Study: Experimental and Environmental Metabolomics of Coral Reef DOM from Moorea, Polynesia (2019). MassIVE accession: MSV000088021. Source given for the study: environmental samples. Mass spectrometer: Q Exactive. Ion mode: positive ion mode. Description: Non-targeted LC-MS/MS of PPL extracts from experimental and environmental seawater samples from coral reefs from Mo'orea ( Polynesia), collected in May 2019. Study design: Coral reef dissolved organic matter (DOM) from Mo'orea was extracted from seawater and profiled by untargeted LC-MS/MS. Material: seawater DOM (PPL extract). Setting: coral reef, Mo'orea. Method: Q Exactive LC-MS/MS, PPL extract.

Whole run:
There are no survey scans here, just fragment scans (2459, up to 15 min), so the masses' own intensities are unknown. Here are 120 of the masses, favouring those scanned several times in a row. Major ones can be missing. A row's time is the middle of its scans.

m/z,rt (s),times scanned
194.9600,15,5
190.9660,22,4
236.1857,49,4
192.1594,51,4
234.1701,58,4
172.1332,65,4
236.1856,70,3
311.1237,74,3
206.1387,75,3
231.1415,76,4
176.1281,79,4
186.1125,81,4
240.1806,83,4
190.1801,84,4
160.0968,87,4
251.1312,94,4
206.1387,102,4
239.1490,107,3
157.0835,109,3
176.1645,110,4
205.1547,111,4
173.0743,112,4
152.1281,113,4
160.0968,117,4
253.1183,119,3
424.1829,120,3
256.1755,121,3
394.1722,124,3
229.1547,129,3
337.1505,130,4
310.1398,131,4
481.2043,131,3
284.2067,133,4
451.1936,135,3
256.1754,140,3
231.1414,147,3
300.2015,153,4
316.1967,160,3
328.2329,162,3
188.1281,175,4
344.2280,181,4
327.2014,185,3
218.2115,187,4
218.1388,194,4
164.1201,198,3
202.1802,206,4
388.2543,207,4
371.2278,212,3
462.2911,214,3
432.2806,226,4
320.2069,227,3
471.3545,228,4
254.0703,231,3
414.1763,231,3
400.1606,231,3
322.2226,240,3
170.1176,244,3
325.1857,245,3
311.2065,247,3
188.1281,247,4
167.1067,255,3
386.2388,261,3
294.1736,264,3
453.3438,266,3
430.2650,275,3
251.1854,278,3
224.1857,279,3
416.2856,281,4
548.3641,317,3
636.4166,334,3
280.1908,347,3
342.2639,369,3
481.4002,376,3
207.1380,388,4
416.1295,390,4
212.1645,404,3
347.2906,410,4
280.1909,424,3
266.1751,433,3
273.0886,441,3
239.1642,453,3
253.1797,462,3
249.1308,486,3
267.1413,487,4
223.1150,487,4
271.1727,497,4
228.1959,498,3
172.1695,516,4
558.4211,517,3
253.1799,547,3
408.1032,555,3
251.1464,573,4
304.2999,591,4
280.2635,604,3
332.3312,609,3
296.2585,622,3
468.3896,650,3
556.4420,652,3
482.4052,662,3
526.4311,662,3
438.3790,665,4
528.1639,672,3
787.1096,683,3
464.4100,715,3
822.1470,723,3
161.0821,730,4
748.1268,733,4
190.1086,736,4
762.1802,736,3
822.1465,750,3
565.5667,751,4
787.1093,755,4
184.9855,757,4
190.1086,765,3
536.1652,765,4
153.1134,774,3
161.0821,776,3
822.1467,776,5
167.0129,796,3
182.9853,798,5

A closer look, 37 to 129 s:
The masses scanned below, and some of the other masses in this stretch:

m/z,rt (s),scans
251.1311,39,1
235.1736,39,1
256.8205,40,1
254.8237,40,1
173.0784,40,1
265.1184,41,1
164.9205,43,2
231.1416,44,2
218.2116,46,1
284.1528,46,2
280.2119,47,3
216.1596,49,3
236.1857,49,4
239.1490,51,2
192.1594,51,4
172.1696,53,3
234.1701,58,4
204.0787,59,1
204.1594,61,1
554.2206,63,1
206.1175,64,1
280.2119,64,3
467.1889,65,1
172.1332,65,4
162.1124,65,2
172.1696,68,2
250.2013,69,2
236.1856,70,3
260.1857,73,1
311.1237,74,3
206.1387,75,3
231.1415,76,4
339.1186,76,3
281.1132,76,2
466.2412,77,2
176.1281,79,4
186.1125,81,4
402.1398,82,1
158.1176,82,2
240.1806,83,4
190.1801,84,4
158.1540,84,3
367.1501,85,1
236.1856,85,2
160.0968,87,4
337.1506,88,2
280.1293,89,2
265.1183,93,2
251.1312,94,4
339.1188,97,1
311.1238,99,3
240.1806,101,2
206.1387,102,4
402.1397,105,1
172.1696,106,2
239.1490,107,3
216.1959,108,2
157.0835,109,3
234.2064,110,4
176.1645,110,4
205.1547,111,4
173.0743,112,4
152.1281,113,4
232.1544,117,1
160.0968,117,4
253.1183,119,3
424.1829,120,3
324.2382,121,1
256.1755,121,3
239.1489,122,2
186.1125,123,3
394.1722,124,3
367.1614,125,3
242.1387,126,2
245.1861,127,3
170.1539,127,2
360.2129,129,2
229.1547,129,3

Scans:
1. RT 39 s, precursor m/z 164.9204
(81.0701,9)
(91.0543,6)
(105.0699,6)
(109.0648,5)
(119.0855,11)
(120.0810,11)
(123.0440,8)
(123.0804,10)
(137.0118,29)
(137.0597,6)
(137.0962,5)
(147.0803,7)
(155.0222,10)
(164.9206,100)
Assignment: Unassigned.

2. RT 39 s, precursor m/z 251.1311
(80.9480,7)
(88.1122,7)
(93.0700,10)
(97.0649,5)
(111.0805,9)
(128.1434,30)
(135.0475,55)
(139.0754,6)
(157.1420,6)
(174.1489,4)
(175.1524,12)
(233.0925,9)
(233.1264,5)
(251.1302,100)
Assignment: Small ions: 174.1489 C9H20NO2+, 93.0700 C7H9+.

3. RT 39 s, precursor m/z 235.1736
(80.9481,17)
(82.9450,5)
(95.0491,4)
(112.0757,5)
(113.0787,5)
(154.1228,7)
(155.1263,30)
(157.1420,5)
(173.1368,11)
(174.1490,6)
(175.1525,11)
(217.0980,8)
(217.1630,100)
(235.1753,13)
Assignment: The ion is C11H24NO4+. The selected precursor is its M+1 isotope peak.

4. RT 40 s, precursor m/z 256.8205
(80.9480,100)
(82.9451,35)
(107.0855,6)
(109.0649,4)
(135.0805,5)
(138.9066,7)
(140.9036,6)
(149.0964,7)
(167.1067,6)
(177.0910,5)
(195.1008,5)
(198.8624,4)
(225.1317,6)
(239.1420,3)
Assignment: Likely inorganic or metal-containing ion. Confidence 0.80.

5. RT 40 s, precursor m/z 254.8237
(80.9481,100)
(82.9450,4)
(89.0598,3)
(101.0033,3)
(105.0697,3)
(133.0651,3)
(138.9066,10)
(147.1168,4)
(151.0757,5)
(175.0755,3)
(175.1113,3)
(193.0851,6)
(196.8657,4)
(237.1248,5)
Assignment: Probably not a sample metabolite as such: salt cluster ion, Cl4Na5+. Confidence 0.96.

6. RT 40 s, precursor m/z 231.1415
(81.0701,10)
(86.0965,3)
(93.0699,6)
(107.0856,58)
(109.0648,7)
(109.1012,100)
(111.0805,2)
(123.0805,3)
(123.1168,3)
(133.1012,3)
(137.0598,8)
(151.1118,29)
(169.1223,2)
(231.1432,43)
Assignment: The ion is C12H23O2S+. A better scan would help confirm this. Confidence 0.97.
Assigned peaks: 231.1432 C12H23O2S+ (precursor); 151.1118 C10H15O+; 109.1012 C8H13+; 109.0648 C7H9O+; 107.0856 C8H11+; 93.0699 C7H9+; 81.0701 C6H9+

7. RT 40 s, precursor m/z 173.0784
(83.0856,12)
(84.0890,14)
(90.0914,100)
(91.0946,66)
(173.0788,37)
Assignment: The ion is C6H14NaO4+. This ion alone may not settle the call.

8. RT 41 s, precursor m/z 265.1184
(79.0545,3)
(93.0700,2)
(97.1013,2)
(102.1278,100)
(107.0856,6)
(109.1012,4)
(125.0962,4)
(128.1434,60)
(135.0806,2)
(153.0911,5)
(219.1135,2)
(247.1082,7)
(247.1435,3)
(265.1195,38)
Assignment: Ion formula probably C13H17N2O4+.

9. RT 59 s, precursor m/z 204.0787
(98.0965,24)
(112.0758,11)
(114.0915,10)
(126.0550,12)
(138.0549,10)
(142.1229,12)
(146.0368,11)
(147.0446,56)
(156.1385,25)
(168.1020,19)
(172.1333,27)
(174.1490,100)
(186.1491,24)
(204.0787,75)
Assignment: Neutral losses: HCl to 168.1020. Small ions: 168.1020 C9H14NO2+, 126.0550 C6H8NO2+, 114.0915 C6H12NO+, 112.0758 C6H10NO+, 98.0965 C6H12N+.

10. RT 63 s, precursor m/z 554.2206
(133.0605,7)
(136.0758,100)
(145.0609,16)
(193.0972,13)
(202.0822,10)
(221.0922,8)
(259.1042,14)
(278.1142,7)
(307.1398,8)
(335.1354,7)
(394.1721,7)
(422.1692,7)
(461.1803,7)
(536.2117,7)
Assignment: C22H32N7O10+; most likely C22H31N7O10 as [M+H]+. No structure assigned. Confidence 1.00. Likely class: Polypeptides.
Assigned peaks: 536.2117 C22H30N7O9+; 335.1354 C15H19N4O5+; 259.1042 C9H15N4O5+; 221.0922 C11H13N2O3+; 202.0822 C7H12N3O4+; 193.0972 C10H13N2O2+; 145.0609 C5H9N2O3+; 136.0758 C8H10NO+; 133.0605 C4H9N2O3+

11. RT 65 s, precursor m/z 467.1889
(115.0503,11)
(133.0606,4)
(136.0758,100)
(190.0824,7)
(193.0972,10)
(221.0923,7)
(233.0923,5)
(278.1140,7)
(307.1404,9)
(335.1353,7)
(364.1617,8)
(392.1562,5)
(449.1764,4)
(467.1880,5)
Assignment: C19H27N6O8+; most likely C19H26N6O8 as [M+H]+. No structure assigned. Confidence 1.00. Likely class: Polypeptides.
Assigned peaks: 467.1880 C19H27N6O8+ (precursor); 392.1562 C17H22N5O6+; 364.1617 C16H22N5O5+; 335.1353 C15H19N4O5+; 307.1404 C14H19N4O4+; 278.1140 C13H16N3O4+; 233.0923 C12H13N2O3+; 221.0923 C11H13N2O3+; 193.0972 C10H13N2O2+; 190.0824 C6H12N3O4+; 136.0758 C8H10NO+; 133.0606 C4H9N2O3+; 115.0503 C4H7N2O2+

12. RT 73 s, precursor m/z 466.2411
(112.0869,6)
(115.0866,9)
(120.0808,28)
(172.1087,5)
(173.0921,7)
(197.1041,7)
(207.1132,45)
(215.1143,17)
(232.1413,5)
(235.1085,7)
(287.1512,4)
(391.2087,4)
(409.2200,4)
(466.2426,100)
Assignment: C20H32N7O6+; most likely C20H31N7O6 as [M+H]+. No structure assigned. Confidence 0.99. Likely class: Polypeptides.
Assigned peaks: 466.2426 C20H32N7O6+ (precursor); 409.2200 C18H29N6O5+; 391.2087 C18H27N6O4+; 287.1512 C15H19N4O2+; 235.1085 C12H15N2O3+; 232.1413 C8H18N5O3+; 215.1143 C8H15N4O3+; 207.1132 C11H15N2O2+; 197.1041 C8H13N4O2+; 173.0921 C7H13N2O3+; 172.1087 C7H14N3O2+; 120.0808 C8H10N+; 115.0866 C5H11N2O+; 112.0869 C5H10N3+

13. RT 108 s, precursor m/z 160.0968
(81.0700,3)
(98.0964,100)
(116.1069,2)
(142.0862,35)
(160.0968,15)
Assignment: C7H14NO3+; most likely C7H13NO3 as [M+H]+. No structure assigned. Confidence 0.93.
Assigned peaks: 160.0968 C7H14NO3+ (precursor); 142.0862 C7H12NO2+; 98.0964 C6H12N+

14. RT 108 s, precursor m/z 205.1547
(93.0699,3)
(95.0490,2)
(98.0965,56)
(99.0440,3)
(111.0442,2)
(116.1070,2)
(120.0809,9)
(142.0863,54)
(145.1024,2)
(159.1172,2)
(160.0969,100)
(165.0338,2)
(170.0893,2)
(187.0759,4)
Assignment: The ion is C9H21N2O3+. Confidence 1.00.
Assigned peaks: 160.0969 C7H14NO3+; 142.0863 C7H12NO2+; 120.0809 C8H10N+; 98.0965 C6H12N+

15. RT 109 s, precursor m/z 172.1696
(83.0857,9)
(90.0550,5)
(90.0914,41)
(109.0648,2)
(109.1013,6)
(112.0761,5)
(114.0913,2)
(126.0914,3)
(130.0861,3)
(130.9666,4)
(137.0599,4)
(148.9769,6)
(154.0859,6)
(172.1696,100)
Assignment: C10H22NO+; most likely C10H21NO as [M+H]+. No structure assigned. Confidence 0.97.
Assigned peaks: 172.1696 C10H22NO+ (precursor); 114.0913 C6H12NO+; 109.1013 C8H13+; 90.0914 C4H12NO+; 83.0857 C6H11+

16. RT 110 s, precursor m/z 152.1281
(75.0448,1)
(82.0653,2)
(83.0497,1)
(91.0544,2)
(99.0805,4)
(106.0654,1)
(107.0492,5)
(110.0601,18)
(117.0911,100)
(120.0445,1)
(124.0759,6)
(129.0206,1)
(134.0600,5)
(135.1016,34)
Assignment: C6H18NO3+; most likely C6H14O3 as [M+NH4]+. No structure assigned. Confidence 0.99.
Possible structures for C6H14O3 [M+NH4]+ (probability): Trimethylolpropane, CCC(CO)(CO)CO: 25%; 1,1'-oxydi-2-propanol, CC(O)COCC(C)O: 13%; 3-(3-hydroxypropoxy)propan-1-ol, OCCCOCCCO: 3%; something else: 59%
Assigned peaks: 135.1016 C6H15O3+; 117.0911 C6H13O2+

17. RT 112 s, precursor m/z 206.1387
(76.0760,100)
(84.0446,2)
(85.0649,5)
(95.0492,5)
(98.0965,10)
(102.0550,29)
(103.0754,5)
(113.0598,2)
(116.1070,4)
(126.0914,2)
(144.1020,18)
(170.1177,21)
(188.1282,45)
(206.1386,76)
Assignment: [M+H]+ of Dexpanthenol (C9H19NO4); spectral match. CC(C)(CO)C(O)C(=O)NCCCO. (Fatty Acyls).
Assigned peaks: 206.1386 C9H20NO4+ (precursor); 188.1282 C9H18NO3+; 170.1177 C9H16NO2+; 113.0598 C6H9O2+; 103.0754 C5H11O2+; 102.0550 C4H8NO2+; 95.0492 C6H7O+; 85.0649 C5H9O+; 84.0446 C4H6NO+; 76.0760 C3H10NO+

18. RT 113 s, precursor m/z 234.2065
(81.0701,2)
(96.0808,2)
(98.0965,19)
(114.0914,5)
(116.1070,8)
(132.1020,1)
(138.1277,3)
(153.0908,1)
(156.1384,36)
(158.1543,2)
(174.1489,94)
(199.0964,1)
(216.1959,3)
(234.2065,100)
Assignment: The ion is C12H28NO3+. Confidence 1.00. Likely class: Organooxygen compounds.
Assigned peaks: 234.2065 C12H28NO3+ (precursor); 174.1489 C9H20NO2+; 156.1384 C9H18NO+; 116.1070 C6H14NO+; 114.0914 C6H12NO+; 98.0965 C6H12N+

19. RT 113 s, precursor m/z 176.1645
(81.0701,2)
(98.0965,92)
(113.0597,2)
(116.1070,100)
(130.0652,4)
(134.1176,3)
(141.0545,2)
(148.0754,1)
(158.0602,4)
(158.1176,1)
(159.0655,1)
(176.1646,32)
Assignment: C9H22NO2+; most likely C9H21NO2 as [M+H]+. No structure assigned. Confidence 0.97.
Assigned peaks: 176.1646 C9H22NO2+ (precursor); 116.1070 C6H14NO+; 98.0965 C6H12N+

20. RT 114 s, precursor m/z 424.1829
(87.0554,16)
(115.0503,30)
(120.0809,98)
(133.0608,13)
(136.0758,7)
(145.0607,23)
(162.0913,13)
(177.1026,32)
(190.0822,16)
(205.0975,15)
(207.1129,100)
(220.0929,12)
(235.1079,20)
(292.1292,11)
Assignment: C18H26N5O7+; most likely C18H25N5O7 as [M+H]+. No structure assigned. Confidence 0.99. Likely class: Polypeptides.
Possible structures for C18H25N5O7 [M+H]+ (probability): NC(CO)C(=O)NC(Cc1ccccc1)C(=O)NCC(=O)NCC(=O)NCC(=O)O (in silico): 17%; something else: 83%
Assigned peaks: 292.1292 C14H18N3O4+; 235.1079 C12H15N2O3+; 220.0929 C7H14N3O5+; 207.1129 C11H15N2O2+; 205.0975 C11H13N2O2+; 190.0822 C6H12N3O4+; 177.1026 C10H13N2O+; 162.0913 C10H12NO+; 145.0607 C5H9N2O3+; 136.0758 C8H10NO+; 133.0608 C4H9N2O3+; 120.0809 C8H10N+; 115.0503 C4H7N2O2+; 87.0554 C3H7N2O+

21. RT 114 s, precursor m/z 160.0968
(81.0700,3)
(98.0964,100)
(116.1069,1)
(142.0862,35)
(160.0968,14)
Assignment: C7H14NO3+; most likely C7H13NO3 as [M+H]+. No structure assigned. Confidence 0.93.
Assigned peaks: 160.0968 C7H14NO3+ (precursor); 142.0862 C7H12NO2+; 98.0964 C6H12N+

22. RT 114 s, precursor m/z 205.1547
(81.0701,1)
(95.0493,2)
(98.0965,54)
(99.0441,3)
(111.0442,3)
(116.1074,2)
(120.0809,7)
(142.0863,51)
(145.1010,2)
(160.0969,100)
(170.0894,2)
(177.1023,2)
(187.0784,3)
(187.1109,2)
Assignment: The ion is C9H21N2O3+. Confidence 1.00.
Assigned peaks: 160.0969 C7H14NO3+; 142.0863 C7H12NO2+; 120.0809 C8H10N+; 98.0965 C6H12N+

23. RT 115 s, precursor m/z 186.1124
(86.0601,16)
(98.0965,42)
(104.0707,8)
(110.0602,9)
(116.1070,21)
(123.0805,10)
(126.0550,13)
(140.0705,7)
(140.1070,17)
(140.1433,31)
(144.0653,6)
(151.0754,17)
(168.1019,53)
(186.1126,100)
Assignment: The ion is C9H16NO3+. Confidence 0.99.
Assigned peaks: 186.1126 C9H16NO3+ (precursor); 168.1019 C9H14NO2+; 151.0754 C9H11O2+; 144.0653 C6H10NO3+; 140.1070 C8H14NO+; 140.0705 C7H10NO2+; 126.0550 C6H8NO2+; 123.0805 C8H11O+; 116.1070 C6H14NO+; 110.0602 C6H8NO+; 104.0707 C4H10NO2+; 98.0965 C6H12N+; 86.0601 C4H8NO+

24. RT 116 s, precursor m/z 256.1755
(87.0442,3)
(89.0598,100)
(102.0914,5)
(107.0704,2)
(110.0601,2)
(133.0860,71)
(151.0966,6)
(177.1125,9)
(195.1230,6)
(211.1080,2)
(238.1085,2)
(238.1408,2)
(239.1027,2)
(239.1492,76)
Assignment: pentaethylene glycol, OCCOCCOCCOCCOCCO; C10H22O6, [M+NH4]+. No standard was run. Confidence 0.91.
Possible structures for C10H22O6 [M+NH4]+ (probability): pentaethylene glycol, OCCOCCOCCOCCOCCO: 91%; something else: 9%
Assigned peaks: 239.1492 C10H23O6+; 195.1230 C8H19O5+; 177.1125 C8H17O4+; 151.0966 C6H15O4+; 133.0860 C6H13O3+; 89.0598 C4H9O2+

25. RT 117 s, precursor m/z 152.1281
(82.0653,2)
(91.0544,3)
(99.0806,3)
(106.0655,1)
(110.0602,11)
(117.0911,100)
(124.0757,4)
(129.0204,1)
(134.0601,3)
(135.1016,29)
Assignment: C6H18NO3+; most likely C6H14O3 as [M+NH4]+. No structure assigned. Confidence 0.99.
Possible structures for C6H14O3 [M+NH4]+ (probability): Trimethylolpropane, CCC(CO)(CO)CO: 25%; 1,1'-oxydi-2-propanol, CC(O)COCC(C)O: 13%; 3-(3-hydroxypropoxy)propan-1-ol, OCCCOCCCO: 3%; something else: 59%
Assigned peaks: 135.1016 C6H15O3+; 117.0911 C6H13O2+

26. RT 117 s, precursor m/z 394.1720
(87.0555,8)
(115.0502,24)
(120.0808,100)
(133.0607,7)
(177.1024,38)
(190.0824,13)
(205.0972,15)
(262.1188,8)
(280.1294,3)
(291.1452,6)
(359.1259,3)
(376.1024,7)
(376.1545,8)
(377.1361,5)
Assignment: C17H24N5O6+; most likely C17H23N5O6 as [M+H]+. No structure assigned. Confidence 0.97. Likely class: Polypeptides.
Possible structures for C17H23N5O6 [M+H]+ (probability): NCC(=O)NCC(=O)NCC(=O)NC(Cc1ccccc1)C(=O)NCC(=O)O (in silico): 22%; something else: 78%
Assigned peaks: 291.1452 C14H19N4O3+; 262.1188 C13H16N3O3+; 205.0972 C11H13N2O2+; 190.0824 C6H12N3O4+; 177.1024 C10H13N2O+; 133.0607 C4H9N2O3+; 120.0808 C8H10N+; 115.0502 C4H7N2O2+; 87.0555 C3H7N2O+

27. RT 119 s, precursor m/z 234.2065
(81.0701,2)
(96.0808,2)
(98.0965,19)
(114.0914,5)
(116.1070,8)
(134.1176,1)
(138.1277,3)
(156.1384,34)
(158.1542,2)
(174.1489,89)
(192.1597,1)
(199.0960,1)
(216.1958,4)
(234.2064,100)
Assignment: The ion is C12H28NO3+. Confidence 1.00. Likely class: Organooxygen compounds.
Assigned peaks: 234.2064 C12H28NO3+ (precursor); 216.1958 C12H26NO2+; 174.1489 C9H20NO2+; 156.1384 C9H18NO+; 116.1070 C6H14NO+; 114.0914 C6H12NO+; 98.0965 C6H12N+

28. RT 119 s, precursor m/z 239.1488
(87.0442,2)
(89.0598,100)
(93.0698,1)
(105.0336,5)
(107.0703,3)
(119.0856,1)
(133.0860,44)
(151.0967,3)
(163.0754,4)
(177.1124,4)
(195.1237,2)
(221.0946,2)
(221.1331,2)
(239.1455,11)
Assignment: Elutes with scan 24, and together they fit one molecule, C10H22O6, as [M+NH4]+ there and [M+H]+ here. So this ion is probably C10H23O6+.
Assigned peaks: 177.1124 C8H17O4+; 133.0860 C6H13O3+; 105.0336 C7H5O+; 89.0598 C4H9O2+

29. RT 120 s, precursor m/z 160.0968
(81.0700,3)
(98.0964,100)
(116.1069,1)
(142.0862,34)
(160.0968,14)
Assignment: C7H14NO3+; most likely C7H13NO3 as [M+H]+. No structure assigned. Confidence 0.93.
Assigned peaks: 160.0968 C7H14NO3+ (precursor); 142.0862 C7H12NO2+; 98.0964 C6H12N+

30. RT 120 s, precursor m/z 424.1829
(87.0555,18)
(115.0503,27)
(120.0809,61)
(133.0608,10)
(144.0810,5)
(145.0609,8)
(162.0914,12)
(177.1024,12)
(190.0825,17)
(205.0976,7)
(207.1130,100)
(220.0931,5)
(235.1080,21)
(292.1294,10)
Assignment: C18H26N5O7+; most likely C18H25N5O7 as [M+H]+. No structure assigned. Confidence 1.00.
Possible structures for C18H25N5O7 [M+H]+ (probability): NC(CO)C(=O)NC(Cc1ccccc1)C(=O)NCC(=O)NCC(=O)NCC(=O)O (in silico): 17%; something else: 83%
Assigned peaks: 292.1294 C14H18N3O4+; 235.1080 C12H15N2O3+; 220.0931 C7H14N3O5+; 207.1130 C11H15N2O2+; 205.0976 C11H13N2O2+; 190.0825 C6H12N3O4+; 177.1024 C10H13N2O+; 162.0914 C10H12NO+; 145.0609 C5H9N2O3+; 144.0810 C10H10N+; 133.0608 C4H9N2O3+; 120.0809 C8H10N+; 115.0503 C4H7N2O2+; 87.0555 C3H7N2O+

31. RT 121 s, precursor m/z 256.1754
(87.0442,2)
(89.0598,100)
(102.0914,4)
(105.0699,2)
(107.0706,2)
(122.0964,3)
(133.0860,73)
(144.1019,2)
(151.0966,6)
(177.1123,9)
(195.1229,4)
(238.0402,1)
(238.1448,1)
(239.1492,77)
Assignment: pentaethylene glycol, OCCOCCOCCOCCOCCO; C10H22O6, [M+NH4]+. No standard was run. Confidence 0.91. Likely class: Organooxygen compounds.
Possible structures for C10H22O6 [M+NH4]+ (probability): pentaethylene glycol, OCCOCCOCCOCCOCCO: 91%; something else: 9%
Assigned peaks: 239.1492 C10H23O6+; 195.1229 C8H19O5+; 177.1123 C8H17O4+; 151.0966 C6H15O4+; 133.0860 C6H13O3+; 89.0598 C4H9O2+

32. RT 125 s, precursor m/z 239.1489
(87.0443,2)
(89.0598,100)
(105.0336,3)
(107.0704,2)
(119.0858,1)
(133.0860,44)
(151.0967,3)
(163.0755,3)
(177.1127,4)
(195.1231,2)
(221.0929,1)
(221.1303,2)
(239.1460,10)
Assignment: Comes out with scan 24, and together they fit one molecule, C10H22O6, as [M+NH4]+ there and [M+H]+ here. That would make the ion C10H23O6+.
Assigned peaks: 133.0860 C6H13O3+; 89.0598 C4H9O2+

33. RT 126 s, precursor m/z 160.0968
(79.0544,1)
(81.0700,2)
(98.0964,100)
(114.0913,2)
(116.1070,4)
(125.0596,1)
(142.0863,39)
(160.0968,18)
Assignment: C7H14NO3+; most likely C7H13NO3 as [M+H]+. No structure assigned. Confidence 0.93.
Possible structures for C7H13NO3 [M+H]+ (probability): 7-amino-3-oxoheptanoic acid, NCCCCC(=O)CC(=O)O: 10%; something else: 90%
Assigned peaks: 160.0968 C7H14NO3+ (precursor); 142.0863 C7H12NO2+; 98.0964 C6H12N+

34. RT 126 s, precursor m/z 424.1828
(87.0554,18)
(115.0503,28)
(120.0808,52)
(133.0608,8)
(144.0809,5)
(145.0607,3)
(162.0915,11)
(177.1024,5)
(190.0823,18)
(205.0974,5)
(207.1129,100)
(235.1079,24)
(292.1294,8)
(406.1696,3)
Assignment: C18H26N5O7+; most likely C18H25N5O7 as [M+H]+. No structure assigned. Confidence 1.00. Likely class: Polypeptides.
Possible structures for C18H25N5O7 [M+H]+ (probability): NC(CO)C(=O)NC(Cc1ccccc1)C(=O)NCC(=O)NCC(=O)NCC(=O)O (in silico): 17%; something else: 83%
Assigned peaks: 292.1294 C14H18N3O4+; 235.1079 C12H15N2O3+; 207.1129 C11H15N2O2+; 205.0974 C11H13N2O2+; 190.0823 C6H12N3O4+; 177.1024 C10H13N2O+; 162.0915 C10H12NO+; 144.0809 C10H10N+; 133.0608 C4H9N2O3+; 120.0808 C8H10N+; 115.0503 C4H7N2O2+; 87.0554 C3H7N2O+

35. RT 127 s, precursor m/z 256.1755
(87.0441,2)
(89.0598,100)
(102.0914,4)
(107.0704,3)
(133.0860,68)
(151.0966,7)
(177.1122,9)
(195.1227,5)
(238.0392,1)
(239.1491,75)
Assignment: pentaethylene glycol, OCCOCCOCCOCCOCCO; C10H22O6, [M+NH4]+. No standard was run. Confidence 0.91. Likely class: Organooxygen compounds.
Possible structures for C10H22O6 [M+NH4]+ (probability): pentaethylene glycol, OCCOCCOCCOCCOCCO: 91%; something else: 9%
Assigned peaks: 239.1491 C10H23O6+; 195.1227 C8H19O5+; 177.1122 C8H17O4+; 151.0966 C6H15O4+; 133.0860 C6H13O3+; 89.0598 C4H9O2+

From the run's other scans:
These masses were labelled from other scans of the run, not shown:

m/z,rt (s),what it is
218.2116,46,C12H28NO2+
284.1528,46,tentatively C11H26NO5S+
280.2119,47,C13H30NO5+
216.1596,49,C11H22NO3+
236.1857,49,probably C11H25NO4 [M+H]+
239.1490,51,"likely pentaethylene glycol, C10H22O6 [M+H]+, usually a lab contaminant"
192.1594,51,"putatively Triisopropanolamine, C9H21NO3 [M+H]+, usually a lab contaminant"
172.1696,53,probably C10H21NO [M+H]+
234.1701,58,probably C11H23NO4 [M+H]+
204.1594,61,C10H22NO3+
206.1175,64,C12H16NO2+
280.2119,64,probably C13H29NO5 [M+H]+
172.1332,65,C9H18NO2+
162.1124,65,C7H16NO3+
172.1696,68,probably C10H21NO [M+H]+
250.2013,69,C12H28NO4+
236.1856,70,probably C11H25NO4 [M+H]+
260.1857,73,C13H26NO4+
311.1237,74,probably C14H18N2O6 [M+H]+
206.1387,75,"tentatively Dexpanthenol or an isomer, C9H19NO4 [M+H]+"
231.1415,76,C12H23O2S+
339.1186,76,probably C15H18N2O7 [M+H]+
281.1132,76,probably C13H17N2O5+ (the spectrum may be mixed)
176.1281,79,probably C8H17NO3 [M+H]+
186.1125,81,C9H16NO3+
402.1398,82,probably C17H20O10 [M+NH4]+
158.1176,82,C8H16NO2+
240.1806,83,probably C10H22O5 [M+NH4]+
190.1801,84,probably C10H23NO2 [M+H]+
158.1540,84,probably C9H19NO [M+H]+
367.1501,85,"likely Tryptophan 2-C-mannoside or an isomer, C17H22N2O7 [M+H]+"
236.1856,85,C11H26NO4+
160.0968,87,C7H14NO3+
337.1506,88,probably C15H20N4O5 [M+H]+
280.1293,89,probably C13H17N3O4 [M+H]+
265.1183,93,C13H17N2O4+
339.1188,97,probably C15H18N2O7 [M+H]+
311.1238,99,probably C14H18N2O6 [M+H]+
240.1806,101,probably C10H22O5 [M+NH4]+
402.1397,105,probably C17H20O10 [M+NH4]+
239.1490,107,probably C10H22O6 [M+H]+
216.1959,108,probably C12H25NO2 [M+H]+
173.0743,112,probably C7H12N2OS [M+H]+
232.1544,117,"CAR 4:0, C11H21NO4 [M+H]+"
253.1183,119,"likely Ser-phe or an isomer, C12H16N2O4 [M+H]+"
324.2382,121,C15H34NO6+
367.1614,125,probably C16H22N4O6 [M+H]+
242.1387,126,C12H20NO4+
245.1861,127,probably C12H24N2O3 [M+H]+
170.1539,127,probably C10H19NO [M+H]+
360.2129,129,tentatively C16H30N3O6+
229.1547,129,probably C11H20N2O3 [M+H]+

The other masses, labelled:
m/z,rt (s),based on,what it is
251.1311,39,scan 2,no label
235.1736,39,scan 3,perhaps an isotope peak of C11H24NO4+
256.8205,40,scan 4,probably an inorganic or metal-containing ion
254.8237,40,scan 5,probably a salt cluster ion
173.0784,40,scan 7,probably C6H14NaO4+
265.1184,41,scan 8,tentatively C13H17N2O4+
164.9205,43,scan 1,no label
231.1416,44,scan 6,probably C12H23O2S+
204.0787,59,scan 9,no label
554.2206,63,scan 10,probably C22H31N7O10 [M+H]+
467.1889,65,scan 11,probably C19H26N6O8 [M+H]+
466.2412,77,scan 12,probably C20H31N7O6 [M+H]+
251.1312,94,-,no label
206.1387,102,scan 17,"putatively Dexpanthenol, C9H19NO4 [M+H]+"
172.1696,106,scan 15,probably C10H21NO [M+H]+
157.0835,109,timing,probably [M+Na]+ of the molecule that gives 152.1281 (C6H14O3)
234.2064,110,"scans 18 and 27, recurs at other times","C12H28NO3+ (perhaps background, or a peak's tail)"
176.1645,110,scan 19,probably C9H21NO2 [M+H]+
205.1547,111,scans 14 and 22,C9H21N2O3+
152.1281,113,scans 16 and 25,probably C6H14O3 [M+NH4]+
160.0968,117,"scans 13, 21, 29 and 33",probably C7H13NO3 [M+H]+
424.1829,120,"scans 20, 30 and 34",probably C18H25N5O7 [M+H]+
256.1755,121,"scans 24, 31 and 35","pentaethylene glycol, C10H22O6 [M+NH4]+, usually a lab contaminant"
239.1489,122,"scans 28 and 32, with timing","probably [M+H]+ of the molecule that gives 256.1755 (pentaethylene glycol), usually a lab contaminant"
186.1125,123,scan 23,C9H16NO3+
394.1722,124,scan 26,probably C17H23N5O6 [M+H]+

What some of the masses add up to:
- At 113 s, 2 masses probably come from one molecule, C6H14O3: 152.1281 [M+NH4]+ and 157.0835 [M+Na]+.
- At 121 s, 2 masses probably come from one molecule, pentaethylene glycol (C10H22O6), usually a lab contaminant: 256.1755 [M+NH4]+ and 239.1489 [M+H]+.